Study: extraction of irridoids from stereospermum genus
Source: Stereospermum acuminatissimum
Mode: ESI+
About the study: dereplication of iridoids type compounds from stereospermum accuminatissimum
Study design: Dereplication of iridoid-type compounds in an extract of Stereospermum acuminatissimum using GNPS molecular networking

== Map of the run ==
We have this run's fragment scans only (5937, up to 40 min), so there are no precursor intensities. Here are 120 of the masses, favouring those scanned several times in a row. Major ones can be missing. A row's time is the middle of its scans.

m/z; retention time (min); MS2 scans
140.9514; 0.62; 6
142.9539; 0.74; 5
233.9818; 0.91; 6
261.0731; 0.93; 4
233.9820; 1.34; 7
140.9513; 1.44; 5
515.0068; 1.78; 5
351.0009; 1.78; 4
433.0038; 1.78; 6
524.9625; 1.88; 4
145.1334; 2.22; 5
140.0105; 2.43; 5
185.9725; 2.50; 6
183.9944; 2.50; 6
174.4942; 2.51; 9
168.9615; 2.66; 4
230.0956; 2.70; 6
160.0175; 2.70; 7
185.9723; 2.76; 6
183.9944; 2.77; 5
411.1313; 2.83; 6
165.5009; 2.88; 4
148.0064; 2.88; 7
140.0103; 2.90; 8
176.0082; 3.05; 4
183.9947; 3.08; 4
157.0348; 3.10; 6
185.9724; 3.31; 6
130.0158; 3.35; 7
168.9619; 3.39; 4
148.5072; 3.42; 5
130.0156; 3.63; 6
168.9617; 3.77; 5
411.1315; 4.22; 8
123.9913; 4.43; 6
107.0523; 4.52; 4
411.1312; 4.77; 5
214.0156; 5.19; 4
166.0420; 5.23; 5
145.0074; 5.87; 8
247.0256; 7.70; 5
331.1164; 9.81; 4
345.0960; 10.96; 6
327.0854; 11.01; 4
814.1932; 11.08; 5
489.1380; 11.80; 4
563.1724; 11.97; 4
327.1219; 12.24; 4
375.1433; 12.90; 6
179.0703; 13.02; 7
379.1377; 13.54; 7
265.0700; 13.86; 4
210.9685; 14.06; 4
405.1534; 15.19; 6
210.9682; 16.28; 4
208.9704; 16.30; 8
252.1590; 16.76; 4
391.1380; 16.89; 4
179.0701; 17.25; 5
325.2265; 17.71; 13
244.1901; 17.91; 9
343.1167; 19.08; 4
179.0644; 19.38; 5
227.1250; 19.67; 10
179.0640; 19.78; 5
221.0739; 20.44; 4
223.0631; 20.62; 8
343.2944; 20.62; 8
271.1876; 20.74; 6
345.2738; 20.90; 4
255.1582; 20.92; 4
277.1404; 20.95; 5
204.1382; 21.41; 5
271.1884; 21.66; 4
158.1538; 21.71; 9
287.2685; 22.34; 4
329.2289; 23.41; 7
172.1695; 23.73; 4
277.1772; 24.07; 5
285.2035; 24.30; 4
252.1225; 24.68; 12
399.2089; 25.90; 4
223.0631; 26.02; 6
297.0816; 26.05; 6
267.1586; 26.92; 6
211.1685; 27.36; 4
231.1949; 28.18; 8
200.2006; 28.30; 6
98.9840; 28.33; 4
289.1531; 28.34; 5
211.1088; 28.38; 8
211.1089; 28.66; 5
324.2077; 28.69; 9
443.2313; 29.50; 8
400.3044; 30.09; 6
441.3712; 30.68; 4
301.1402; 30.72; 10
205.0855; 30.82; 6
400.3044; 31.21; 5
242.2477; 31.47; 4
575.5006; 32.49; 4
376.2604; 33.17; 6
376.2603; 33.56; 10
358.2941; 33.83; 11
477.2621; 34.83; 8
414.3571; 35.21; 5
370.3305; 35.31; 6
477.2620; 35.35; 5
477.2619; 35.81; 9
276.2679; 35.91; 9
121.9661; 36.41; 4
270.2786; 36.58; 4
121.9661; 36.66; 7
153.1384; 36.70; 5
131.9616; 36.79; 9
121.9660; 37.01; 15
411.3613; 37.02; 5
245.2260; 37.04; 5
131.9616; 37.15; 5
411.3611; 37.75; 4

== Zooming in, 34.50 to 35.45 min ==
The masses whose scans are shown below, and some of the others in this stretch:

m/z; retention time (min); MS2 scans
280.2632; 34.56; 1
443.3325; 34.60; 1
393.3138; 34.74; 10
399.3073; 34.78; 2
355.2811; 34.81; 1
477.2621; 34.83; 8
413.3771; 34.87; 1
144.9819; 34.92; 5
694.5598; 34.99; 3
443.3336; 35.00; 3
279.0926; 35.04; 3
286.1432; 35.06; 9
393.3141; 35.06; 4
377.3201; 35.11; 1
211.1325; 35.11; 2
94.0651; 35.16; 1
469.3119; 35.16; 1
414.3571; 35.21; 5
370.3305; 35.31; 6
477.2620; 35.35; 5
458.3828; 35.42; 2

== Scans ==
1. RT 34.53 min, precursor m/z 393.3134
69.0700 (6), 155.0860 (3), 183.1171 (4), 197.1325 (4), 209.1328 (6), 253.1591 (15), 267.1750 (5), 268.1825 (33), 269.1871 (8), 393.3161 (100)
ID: Ranked ion formulas (unconfirmed): C28H41O+ 0.82. Assuming C28H41O+: peaks explained: 267.1750 C19H23O+, 253.1591 C18H21O+, 209.1328 C16H17+, 197.1325 C15H17+, 183.1171 C14H15+, 155.0860 C12H11+, 69.0700 C5H9+.

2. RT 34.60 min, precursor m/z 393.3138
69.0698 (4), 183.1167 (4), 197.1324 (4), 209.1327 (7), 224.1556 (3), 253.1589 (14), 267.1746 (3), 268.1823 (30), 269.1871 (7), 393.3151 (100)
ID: Ion formula probably C28H41O+. This scan alone may not settle the call.
Candidates for C28H40O [M+H]+, with the chance of each:
- Ergosta-4,6,8(14),22-tetraen-3-one, CC(C)C(C)C=CC(C)C1CCC2=C3C=CC4=CC(=O)CCC4(C)C3CCC21C 0.29
- something else 0.71
Fragment ions:
- 393.3151: precursor
- 268.1823: C19H24O+•
- 267.1746: C19H23O+
- 253.1589: C18H21O+
- 224.1556: C17H20+•
- 209.1327: C16H17+
- 197.1324: C15H17+
- 183.1167: C14H15+
- 69.0698: C5H9+

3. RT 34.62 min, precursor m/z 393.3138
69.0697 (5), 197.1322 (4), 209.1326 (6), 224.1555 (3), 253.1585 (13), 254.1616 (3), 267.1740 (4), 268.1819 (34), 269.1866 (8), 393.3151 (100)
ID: Ion formula probably C28H41O+. This scan alone may not settle the call.
Candidates for C28H40O [M+H]+, with the chance of each:
- Ergosta-4,6,8(14),22-tetraen-3-one, CC(C)C(C)C=CC(C)C1CCC2=C3C=CC4=CC(=O)CCC4(C)C3CCC21C 0.33
- something else 0.67
Fragment ions:
- 393.3151: precursor
- 268.1819: C19H24O+•
- 267.1740: C19H23O+
- 253.1585: C18H21O+
- 209.1326: C16H17+
- 197.1322: C15H17+
- 69.0697: C5H9+

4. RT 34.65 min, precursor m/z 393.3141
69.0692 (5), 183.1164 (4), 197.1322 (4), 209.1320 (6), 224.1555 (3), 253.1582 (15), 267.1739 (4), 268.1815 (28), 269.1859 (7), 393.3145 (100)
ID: Ion formula probably C28H41O+. This scan alone may not settle the call.
Candidates for C28H40O [M+H]+, with the chance of each:
- Ergosta-4,6,8(14),22-tetraen-3-one, CC(C)C(C)C=CC(C)C1CCC2=C3C=CC4=CC(=O)CCC4(C)C3CCC21C 0.29
- something else 0.71
Fragment ions:
- 393.3145: precursor
- 268.1815: C19H24O+•
- 267.1739: C19H23O+
- 253.1582: C18H21O+
- 224.1555: C17H20+•
- 209.1320: C16H17+
- 197.1322: C15H17+
- 183.1164: C14H15+
- 69.0692: C5H9+

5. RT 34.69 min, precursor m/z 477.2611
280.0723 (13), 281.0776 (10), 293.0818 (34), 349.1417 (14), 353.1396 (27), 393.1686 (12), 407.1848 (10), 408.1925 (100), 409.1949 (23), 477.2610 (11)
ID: Likely formula C30H36O5 ([M+H]+, ion C30H37O5+).
Fragment ions:
- 477.2610: precursor
- 408.1925: C25H28O5+•
- 407.1848: C25H27O5+
- 393.1686: C24H25O5+
- 353.1396: C21H21O5+
- 293.0818: C18H13O4+
- 280.0723: C17H12O4+•

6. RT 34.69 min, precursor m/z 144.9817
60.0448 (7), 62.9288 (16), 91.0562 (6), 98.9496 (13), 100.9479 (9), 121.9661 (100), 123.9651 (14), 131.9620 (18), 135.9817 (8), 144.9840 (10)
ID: Likely inorganic or metal-containing ion.

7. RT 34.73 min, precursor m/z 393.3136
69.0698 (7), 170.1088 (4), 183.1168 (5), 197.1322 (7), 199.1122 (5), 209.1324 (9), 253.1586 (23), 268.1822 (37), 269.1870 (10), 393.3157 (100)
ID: Likely formula C28H40O ([M+H]+, ion C28H41O+).
Candidates for C28H40O [M+H]+, with the chance of each:
- Ergosta-4,6,8(14),22-tetraen-3-one, CC(C)C(C)C=CC(C)C1CCC2=C3C=CC4=CC(=O)CCC4(C)C3CCC21C 0.24
- something else 0.76
Fragment ions:
- 393.3157: precursor
- 268.1822: C19H24O+•
- 253.1586: C18H21O+
- 209.1324: C16H17+
- 199.1122: C14H15O+
- 197.1322: C15H17+
- 183.1168: C14H15+
- 170.1088: C13H14+•
- 69.0698: C5H9+

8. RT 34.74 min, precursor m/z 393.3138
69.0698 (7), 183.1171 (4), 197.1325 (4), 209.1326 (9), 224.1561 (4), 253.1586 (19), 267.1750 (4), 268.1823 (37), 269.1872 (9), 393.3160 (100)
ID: Likely formula C28H40O ([M+H]+, ion C28H41O+).
Candidates for C28H40O [M+H]+, with the chance of each:
- Ergosta-4,6,8(14),22-tetraen-3-one, CC(C)C(C)C=CC(C)C1CCC2=C3C=CC4=CC(=O)CCC4(C)C3CCC21C 0.24
- something else 0.76
Fragment ions:
- 393.3160: precursor
- 268.1823: C19H24O+•
- 267.1750: C19H23O+
- 253.1586: C18H21O+
- 224.1561: C17H20+•
- 209.1326: C16H17+
- 197.1325: C15H17+
- 183.1171: C14H15+
- 69.0698: C5H9+

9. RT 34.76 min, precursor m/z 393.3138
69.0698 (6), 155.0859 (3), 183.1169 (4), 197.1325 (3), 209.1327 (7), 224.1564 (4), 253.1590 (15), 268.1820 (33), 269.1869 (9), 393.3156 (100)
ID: Ion formula probably C28H41O+. This scan alone may not settle the call.
Candidates for C28H40O [M+H]+, with the chance of each:
- Ergosta-4,6,8(14),22-tetraen-3-one, CC(C)C(C)C=CC(C)C1CCC2=C3C=CC4=CC(=O)CCC4(C)C3CCC21C 0.33
- something else 0.67
Fragment ions:
- 393.3156: precursor
- 268.1820: C19H24O+•
- 253.1590: C18H21O+
- 224.1564: C17H20+•
- 209.1327: C16H17+
- 197.1325: C15H17+
- 183.1169: C14H15+
- 155.0859: C12H11+
- 69.0698: C5H9+

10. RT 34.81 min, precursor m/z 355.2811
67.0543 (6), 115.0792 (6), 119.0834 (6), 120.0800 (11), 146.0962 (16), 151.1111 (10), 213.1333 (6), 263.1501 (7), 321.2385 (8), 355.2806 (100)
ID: Low-mass fragments fit 146.0962 C10H12N+, 67.0543 C5H7+.

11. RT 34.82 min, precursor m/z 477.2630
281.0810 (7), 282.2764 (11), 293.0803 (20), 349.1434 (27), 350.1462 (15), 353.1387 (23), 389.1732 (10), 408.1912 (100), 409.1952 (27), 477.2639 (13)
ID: Likely formula C30H36O5 ([M+H]+, ion C30H37O5+).

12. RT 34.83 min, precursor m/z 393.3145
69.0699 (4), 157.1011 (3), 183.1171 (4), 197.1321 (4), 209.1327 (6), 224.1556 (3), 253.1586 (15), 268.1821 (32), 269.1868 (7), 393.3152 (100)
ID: Ion formula probably C28H41O+. This scan alone may not settle the call.
Candidates for C28H40O [M+H]+, with the chance of each:
- Ergosta-4,6,8(14),22-tetraen-3-one, CC(C)C(C)C=CC(C)C1CCC2=C3C=CC4=CC(=O)CCC4(C)C3CCC21C 0.33
- something else 0.67
Fragment ions:
- 393.3152: precursor
- 268.1821: C19H24O+•
- 253.1586: C18H21O+
- 224.1556: C17H20+•
- 209.1327: C16H17+
- 197.1321: C15H17+
- 183.1171: C14H15+
- 157.1011: C12H13+
- 69.0699: C5H9+

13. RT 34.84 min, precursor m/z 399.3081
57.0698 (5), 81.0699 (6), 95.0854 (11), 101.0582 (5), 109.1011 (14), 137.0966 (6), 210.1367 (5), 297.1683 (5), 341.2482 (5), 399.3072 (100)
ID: Low-mass fragments fit 137.0966 C9H13O+, 109.1011 C8H13+, 95.0854 C7H11+, 81.0699 C6H9+, 57.0698 C4H9+.

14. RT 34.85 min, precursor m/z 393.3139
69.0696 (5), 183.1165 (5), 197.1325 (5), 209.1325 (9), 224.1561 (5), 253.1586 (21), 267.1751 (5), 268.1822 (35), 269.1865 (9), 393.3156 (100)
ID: Likely formula C28H40O ([M+H]+, ion C28H41O+).
Candidates for C28H40O [M+H]+, with the chance of each:
- Ergosta-4,6,8(14),22-tetraen-3-one, CC(C)C(C)C=CC(C)C1CCC2=C3C=CC4=CC(=O)CCC4(C)C3CCC21C 0.24
- something else 0.76
Fragment ions:
- 393.3156: precursor
- 268.1822: C19H24O+•
- 267.1751: C19H23O+
- 253.1586: C18H21O+
- 224.1561: C17H20+•
- 209.1325: C16H17+
- 197.1325: C15H17+
- 183.1165: C14H15+
- 69.0696: C5H9+

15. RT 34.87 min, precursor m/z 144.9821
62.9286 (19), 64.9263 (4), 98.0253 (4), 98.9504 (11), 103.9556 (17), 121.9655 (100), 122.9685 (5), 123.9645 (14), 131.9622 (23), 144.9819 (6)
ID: Likely inorganic or metal-containing ion.

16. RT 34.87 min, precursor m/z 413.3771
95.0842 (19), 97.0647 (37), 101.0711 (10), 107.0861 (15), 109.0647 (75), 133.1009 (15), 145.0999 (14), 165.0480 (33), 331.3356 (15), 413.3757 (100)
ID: Ion formula probably C29H49O+.
Candidates for C29H48O [M+H]+, with the chance of each:
- CC(C)CCCC(C)C1CCC2C3C(CCC12C)C1(C)CCC(=O)C=C1CC3(C)C 0.11
- something else 0.89
Fragment ions:
- 413.3757: precursor
- 331.3356: C24H43+
- 133.1009: C10H13+
- 109.0647: C7H9O+
- 107.0861: C8H11+
- 97.0647: C6H9O+

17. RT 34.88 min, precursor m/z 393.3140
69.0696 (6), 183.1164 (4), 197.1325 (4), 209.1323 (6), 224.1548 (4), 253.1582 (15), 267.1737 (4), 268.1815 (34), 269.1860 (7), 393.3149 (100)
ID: Ion formula probably C28H41O+. This scan alone may not settle the call.
Candidates for C28H40O [M+H]+, with the chance of each:
- Ergosta-4,6,8(14),22-tetraen-3-one, CC(C)C(C)C=CC(C)C1CCC2=C3C=CC4=CC(=O)CCC4(C)C3CCC21C 0.33
- something else 0.67
Fragment ions:
- 393.3149: precursor
- 268.1815: C19H24O+•
- 267.1737: C19H23O+
- 253.1582: C18H21O+
- 209.1323: C16H17+
- 197.1325: C15H17+
- 183.1164: C14H15+
- 69.0696: C5H9+

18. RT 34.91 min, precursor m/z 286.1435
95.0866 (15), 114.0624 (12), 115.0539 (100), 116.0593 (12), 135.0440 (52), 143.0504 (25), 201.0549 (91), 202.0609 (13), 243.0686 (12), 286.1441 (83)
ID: Tentatively Piperine, O=C(C=CC=Cc1ccc2c(c1)OCO2)N1CCCCC1 (C17H19NO3, [M+H]+).
Candidates for C17H19NO3 [M+H]+, with the chance of each:
- Piperine, O=C(C=CC=Cc1ccc2c(c1)OCO2)N1CCCCC1 0.56
- something else 0.44
Fragment ions:
- 286.1441: precursor
- 201.0549: C12H9O3+
- 135.0440: C8H7O2+
- 115.0539: C9H7+

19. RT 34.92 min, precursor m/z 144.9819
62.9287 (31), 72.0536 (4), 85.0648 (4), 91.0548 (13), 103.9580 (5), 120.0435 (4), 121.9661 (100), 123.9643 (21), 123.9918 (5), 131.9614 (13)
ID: Likely inorganic or metal-containing ion.

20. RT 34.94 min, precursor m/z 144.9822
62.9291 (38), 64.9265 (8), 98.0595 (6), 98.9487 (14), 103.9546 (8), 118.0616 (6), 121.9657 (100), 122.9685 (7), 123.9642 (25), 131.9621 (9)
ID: Likely inorganic or metal-containing ion.

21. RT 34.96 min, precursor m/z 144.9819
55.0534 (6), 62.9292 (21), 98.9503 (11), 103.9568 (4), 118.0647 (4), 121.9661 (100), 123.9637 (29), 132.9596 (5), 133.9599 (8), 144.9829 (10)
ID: Likely inorganic or metal-containing ion.

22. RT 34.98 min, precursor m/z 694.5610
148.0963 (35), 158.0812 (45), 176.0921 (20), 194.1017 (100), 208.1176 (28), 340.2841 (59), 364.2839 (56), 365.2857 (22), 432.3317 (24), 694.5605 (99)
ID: Ranked ion formulas (unconfirmed): C41H76NO7+ 0.35. Low-mass fragments fit 158.0812 C7H12NO3+, 148.0963 C6H14NO3+.

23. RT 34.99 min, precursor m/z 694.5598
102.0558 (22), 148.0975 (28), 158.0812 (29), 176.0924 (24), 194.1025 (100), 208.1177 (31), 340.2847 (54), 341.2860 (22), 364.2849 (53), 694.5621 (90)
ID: Ranked ion formulas (unconfirmed): C41H76NO7+ 0.52. The first would be C41H75NO7 as [M+H]+. Assuming C41H76NO7+: assigned product ions: 364.2849 C22H38NO3+, 340.2847 C20H38NO3+, 208.1177 C8H18NO5+, 194.1025 C7H16NO5+, 176.0924 C7H14NO4+, 158.0812 C7H12NO3+, 148.0975 C6H14NO3+, 102.0558 C4H8NO2+.

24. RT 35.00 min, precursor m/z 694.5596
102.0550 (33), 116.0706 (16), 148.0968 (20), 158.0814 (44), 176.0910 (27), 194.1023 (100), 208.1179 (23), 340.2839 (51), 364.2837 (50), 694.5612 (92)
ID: Ranked ion formulas (unconfirmed): C41H76NO7+ 0.84. The first would be C41H75NO7 as [M+H]+. Assuming C41H76NO7+: fragment formulas: 364.2837 C22H38NO3+, 340.2839 C20H38NO3+, 208.1179 C8H18NO5+, 194.1023 C7H16NO5+, 176.0910 C7H14NO4+, 158.0814 C7H12NO3+, 148.0968 C6H14NO3+, 116.0706 C5H10NO2+, 102.0550 C4H8NO2+.

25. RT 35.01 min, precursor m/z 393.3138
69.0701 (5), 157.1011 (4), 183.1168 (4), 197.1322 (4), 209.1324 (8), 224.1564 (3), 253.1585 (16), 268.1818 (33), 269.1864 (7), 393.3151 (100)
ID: Ion formula probably C28H41O+. This scan alone may not settle the call.
Candidates for C28H40O [M+H]+, with the chance of each:
- Ergosta-4,6,8(14),22-tetraen-3-one, CC(C)C(C)C=CC(C)C1CCC2=C3C=CC4=CC(=O)CCC4(C)C3CCC21C 0.33
- something else 0.67
Fragment ions:
- 393.3151: precursor
- 268.1818: C19H24O+•
- 253.1585: C18H21O+
- 224.1564: C17H20+•
- 209.1324: C16H17+
- 197.1322: C15H17+
- 183.1168: C14H15+
- 157.1011: C12H13+
- 69.0701: C5H9+

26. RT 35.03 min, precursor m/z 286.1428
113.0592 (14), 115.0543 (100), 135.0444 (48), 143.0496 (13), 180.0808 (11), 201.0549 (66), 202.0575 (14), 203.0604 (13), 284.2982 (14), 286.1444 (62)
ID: Tentatively Piperine, O=C(C=CC=Cc1ccc2c(c1)OCO2)N1CCCCC1 or a related isomer (C17H19NO3, [M+H]+). Likely class: Benzodioxoles.
Candidates for C17H19NO3 [M+H]+, with the chance of each:
- Piperine, O=C(C=CC=Cc1ccc2c(c1)OCO2)N1CCCCC1 0.32
- something else 0.68
Fragment ions:
- 286.1444: precursor
- 201.0549: C12H9O3+
- 180.0808: C13H10N+
- 143.0496: C10H7O+
- 135.0444: C8H7O2+
- 115.0543: C9H7+
- 113.0592: C6H9O2+

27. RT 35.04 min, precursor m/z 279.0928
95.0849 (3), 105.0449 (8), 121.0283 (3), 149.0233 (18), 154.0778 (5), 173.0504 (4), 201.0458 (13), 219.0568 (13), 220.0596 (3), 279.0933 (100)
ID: Ion formula probably C18H16OP+.

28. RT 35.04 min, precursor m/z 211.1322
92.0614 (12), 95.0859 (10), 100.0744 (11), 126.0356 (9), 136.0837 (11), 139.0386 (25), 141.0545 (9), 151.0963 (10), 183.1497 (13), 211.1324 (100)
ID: Ion formula probably C12H19O3+.

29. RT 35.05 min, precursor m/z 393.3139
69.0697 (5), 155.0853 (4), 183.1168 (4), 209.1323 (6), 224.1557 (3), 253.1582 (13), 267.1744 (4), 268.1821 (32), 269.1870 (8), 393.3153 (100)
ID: Tentatively Ergosta-4,6,8(14),22-tetraen-3-one, CC(C)C(C)C=CC(C)C1CCC2=C3C=CC4=CC(=O)CCC4(C)C3CCC21C (C28H40O, [M+H]+). This scan alone may not settle the call.
Candidates for C28H40O [M+H]+, with the chance of each:
- Ergosta-4,6,8(14),22-tetraen-3-one, CC(C)C(C)C=CC(C)C1CCC2=C3C=CC4=CC(=O)CCC4(C)C3CCC21C 0.61
- something else 0.39
Fragment ions:
- 393.3153: precursor
- 268.1821: C19H24O+•
- 267.1744: C19H23O+
- 253.1582: C18H21O+
- 224.1557: C17H20+•
- 209.1323: C16H17+
- 183.1168: C14H15+
- 155.0853: C12H11+
- 69.0697: C5H9+

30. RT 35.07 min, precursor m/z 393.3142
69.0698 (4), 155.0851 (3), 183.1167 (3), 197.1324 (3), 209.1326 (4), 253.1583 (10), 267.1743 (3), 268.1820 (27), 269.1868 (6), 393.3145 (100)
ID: Tentatively Ergosta-4,6,8(14),22-tetraen-3-one, CC(C)C(C)C=CC(C)C1CCC2=C3C=CC4=CC(=O)CCC4(C)C3CCC21C (C28H40O, [M+H]+). This scan alone may not settle the call.
Candidates for C28H40O [M+H]+, with the chance of each:
- Ergosta-4,6,8(14),22-tetraen-3-one, CC(C)C(C)C=CC(C)C1CCC2=C3C=CC4=CC(=O)CCC4(C)C3CCC21C 0.61
- something else 0.39
Fragment ions:
- 393.3145: precursor
- 268.1820: C19H24O+•
- 267.1743: C19H23O+
- 253.1583: C18H21O+
- 209.1326: C16H17+
- 197.1324: C15H17+
- 183.1167: C14H15+
- 155.0851: C12H11+
- 69.0698: C5H9+

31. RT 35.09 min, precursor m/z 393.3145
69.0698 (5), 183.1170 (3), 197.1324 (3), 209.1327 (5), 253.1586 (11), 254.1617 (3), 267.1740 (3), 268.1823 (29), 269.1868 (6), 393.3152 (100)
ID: Likely formula C28H40O ([M+H]+, ion C28H41O+).
Candidates for C28H40O [M+H]+, with the chance of each:
- Ergosta-4,6,8(14),22-tetraen-3-one, CC(C)C(C)C=CC(C)C1CCC2=C3C=CC4=CC(=O)CCC4(C)C3CCC21C 0.38
- something else 0.62
Fragment ions:
- 393.3152: precursor
- 268.1823: C19H24O+•
- 267.1740: C19H23O+
- 253.1586: C18H21O+
- 209.1327: C16H17+
- 197.1324: C15H17+
- 183.1170: C14H15+
- 69.0698: C5H9+

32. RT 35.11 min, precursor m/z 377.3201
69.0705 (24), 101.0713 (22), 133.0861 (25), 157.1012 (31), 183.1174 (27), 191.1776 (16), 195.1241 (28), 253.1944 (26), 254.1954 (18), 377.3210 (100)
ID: Low-mass fragments fit 157.1012 C12H13+, 133.0861 C6H13O3+, 101.0713 C4H9N2O+, 69.0705 C5H9+. Often a marker: 133.0861 (polyethylene glycol unit); isomers are possible.

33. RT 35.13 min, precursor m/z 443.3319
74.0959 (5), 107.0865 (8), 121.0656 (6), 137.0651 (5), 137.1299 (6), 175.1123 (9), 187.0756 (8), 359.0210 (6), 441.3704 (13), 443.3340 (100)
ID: Low-mass fragments fit 74.0959 C4H12N+.

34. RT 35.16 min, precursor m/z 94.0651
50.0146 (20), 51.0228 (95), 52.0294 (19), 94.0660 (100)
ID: Ion formula probably C6H8N+.
Fragment ions:
- 94.0660: precursor
- 51.0228: C4H3+
- 50.0146: C4H2+•

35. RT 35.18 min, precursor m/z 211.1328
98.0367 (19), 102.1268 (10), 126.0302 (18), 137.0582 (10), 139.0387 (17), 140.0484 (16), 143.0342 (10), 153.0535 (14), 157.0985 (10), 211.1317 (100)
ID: Ion formula probably C12H19O3+.

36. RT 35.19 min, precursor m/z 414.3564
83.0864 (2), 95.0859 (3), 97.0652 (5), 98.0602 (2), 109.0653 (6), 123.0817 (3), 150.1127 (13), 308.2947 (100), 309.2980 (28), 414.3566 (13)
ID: The ion is C24H48NO4+. Likely class: Carboxylic acids and derivatives.
Fragment ions:
- 414.3566: precursor
- 308.2947: C20H38NO+
- 150.1127: C6H16NO3+
- 109.0653: C7H9O+
- 97.0652: C6H9O+

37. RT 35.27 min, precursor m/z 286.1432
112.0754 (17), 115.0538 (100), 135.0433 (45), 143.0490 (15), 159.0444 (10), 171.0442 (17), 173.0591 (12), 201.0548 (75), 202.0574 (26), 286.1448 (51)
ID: [M+H]+ of C17H19NO3, probably Piperine, O=C(C=CC=Cc1ccc2c(c1)OCO2)N1CCCCC1. Likely class: Benzodioxoles.
Candidates for C17H19NO3 [M+H]+, with the chance of each:
- Piperine, O=C(C=CC=Cc1ccc2c(c1)OCO2)N1CCCCC1 0.87
- something else 0.13
Fragment ions:
- 286.1448: precursor
- 201.0548: C12H9O3+
- 173.0591: C11H9O2+
- 171.0442: C11H7O2+
- 159.0444: C10H7O2+
- 143.0490: C10H7O+
- 135.0433: C8H7O2+
- 115.0538: C9H7+
- 112.0754: C6H10NO+

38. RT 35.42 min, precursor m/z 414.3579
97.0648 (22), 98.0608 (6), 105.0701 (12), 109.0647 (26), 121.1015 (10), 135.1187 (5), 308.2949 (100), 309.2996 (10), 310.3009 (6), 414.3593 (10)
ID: Ranked ion formulas (unconfirmed): C24H48NO4+ 0.41. Low-mass fragments fit 121.1015 C9H13+, 109.0647 C7H9O+, 105.0701 C8H9+, 97.0648 C6H9O+.

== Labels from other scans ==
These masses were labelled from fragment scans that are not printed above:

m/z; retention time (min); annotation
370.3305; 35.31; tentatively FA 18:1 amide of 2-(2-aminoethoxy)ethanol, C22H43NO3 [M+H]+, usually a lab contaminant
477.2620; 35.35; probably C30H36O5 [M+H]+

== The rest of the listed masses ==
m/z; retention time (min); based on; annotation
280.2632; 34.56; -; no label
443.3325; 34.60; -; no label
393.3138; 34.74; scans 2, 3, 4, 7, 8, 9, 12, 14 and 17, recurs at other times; probably C28H40O [M+H]+ (perhaps background, or a peak's tail)
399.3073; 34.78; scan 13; no label
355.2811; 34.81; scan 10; no label
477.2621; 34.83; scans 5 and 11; probably C30H36O5 [M+H]+
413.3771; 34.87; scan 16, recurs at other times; tentatively C29H49O+ (perhaps background, or a peak's tail)
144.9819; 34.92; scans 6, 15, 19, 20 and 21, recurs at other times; probably an inorganic or metal-containing ion (perhaps background, or a peak's tail)
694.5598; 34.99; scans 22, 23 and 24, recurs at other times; no label (perhaps background, or a peak's tail)
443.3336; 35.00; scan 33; no label
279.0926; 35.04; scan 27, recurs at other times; tentatively C18H16OP+ (perhaps background, or a peak's tail)
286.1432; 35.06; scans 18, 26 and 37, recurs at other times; likely Piperine, C17H19NO3 [M+H]+ (perhaps background, or a peak's tail)
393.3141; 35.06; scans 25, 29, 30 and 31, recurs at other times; tentatively Ergosta-4,6,8(14),22-tetraen-3-one, C28H40O [M+H]+ (perhaps background, or a peak's tail)
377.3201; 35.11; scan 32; no label
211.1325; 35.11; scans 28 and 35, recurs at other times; tentatively C12H19O3+ (perhaps background, or a peak's tail)
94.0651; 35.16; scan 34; tentatively C6H8N+
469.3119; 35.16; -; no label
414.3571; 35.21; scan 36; C24H48NO4+
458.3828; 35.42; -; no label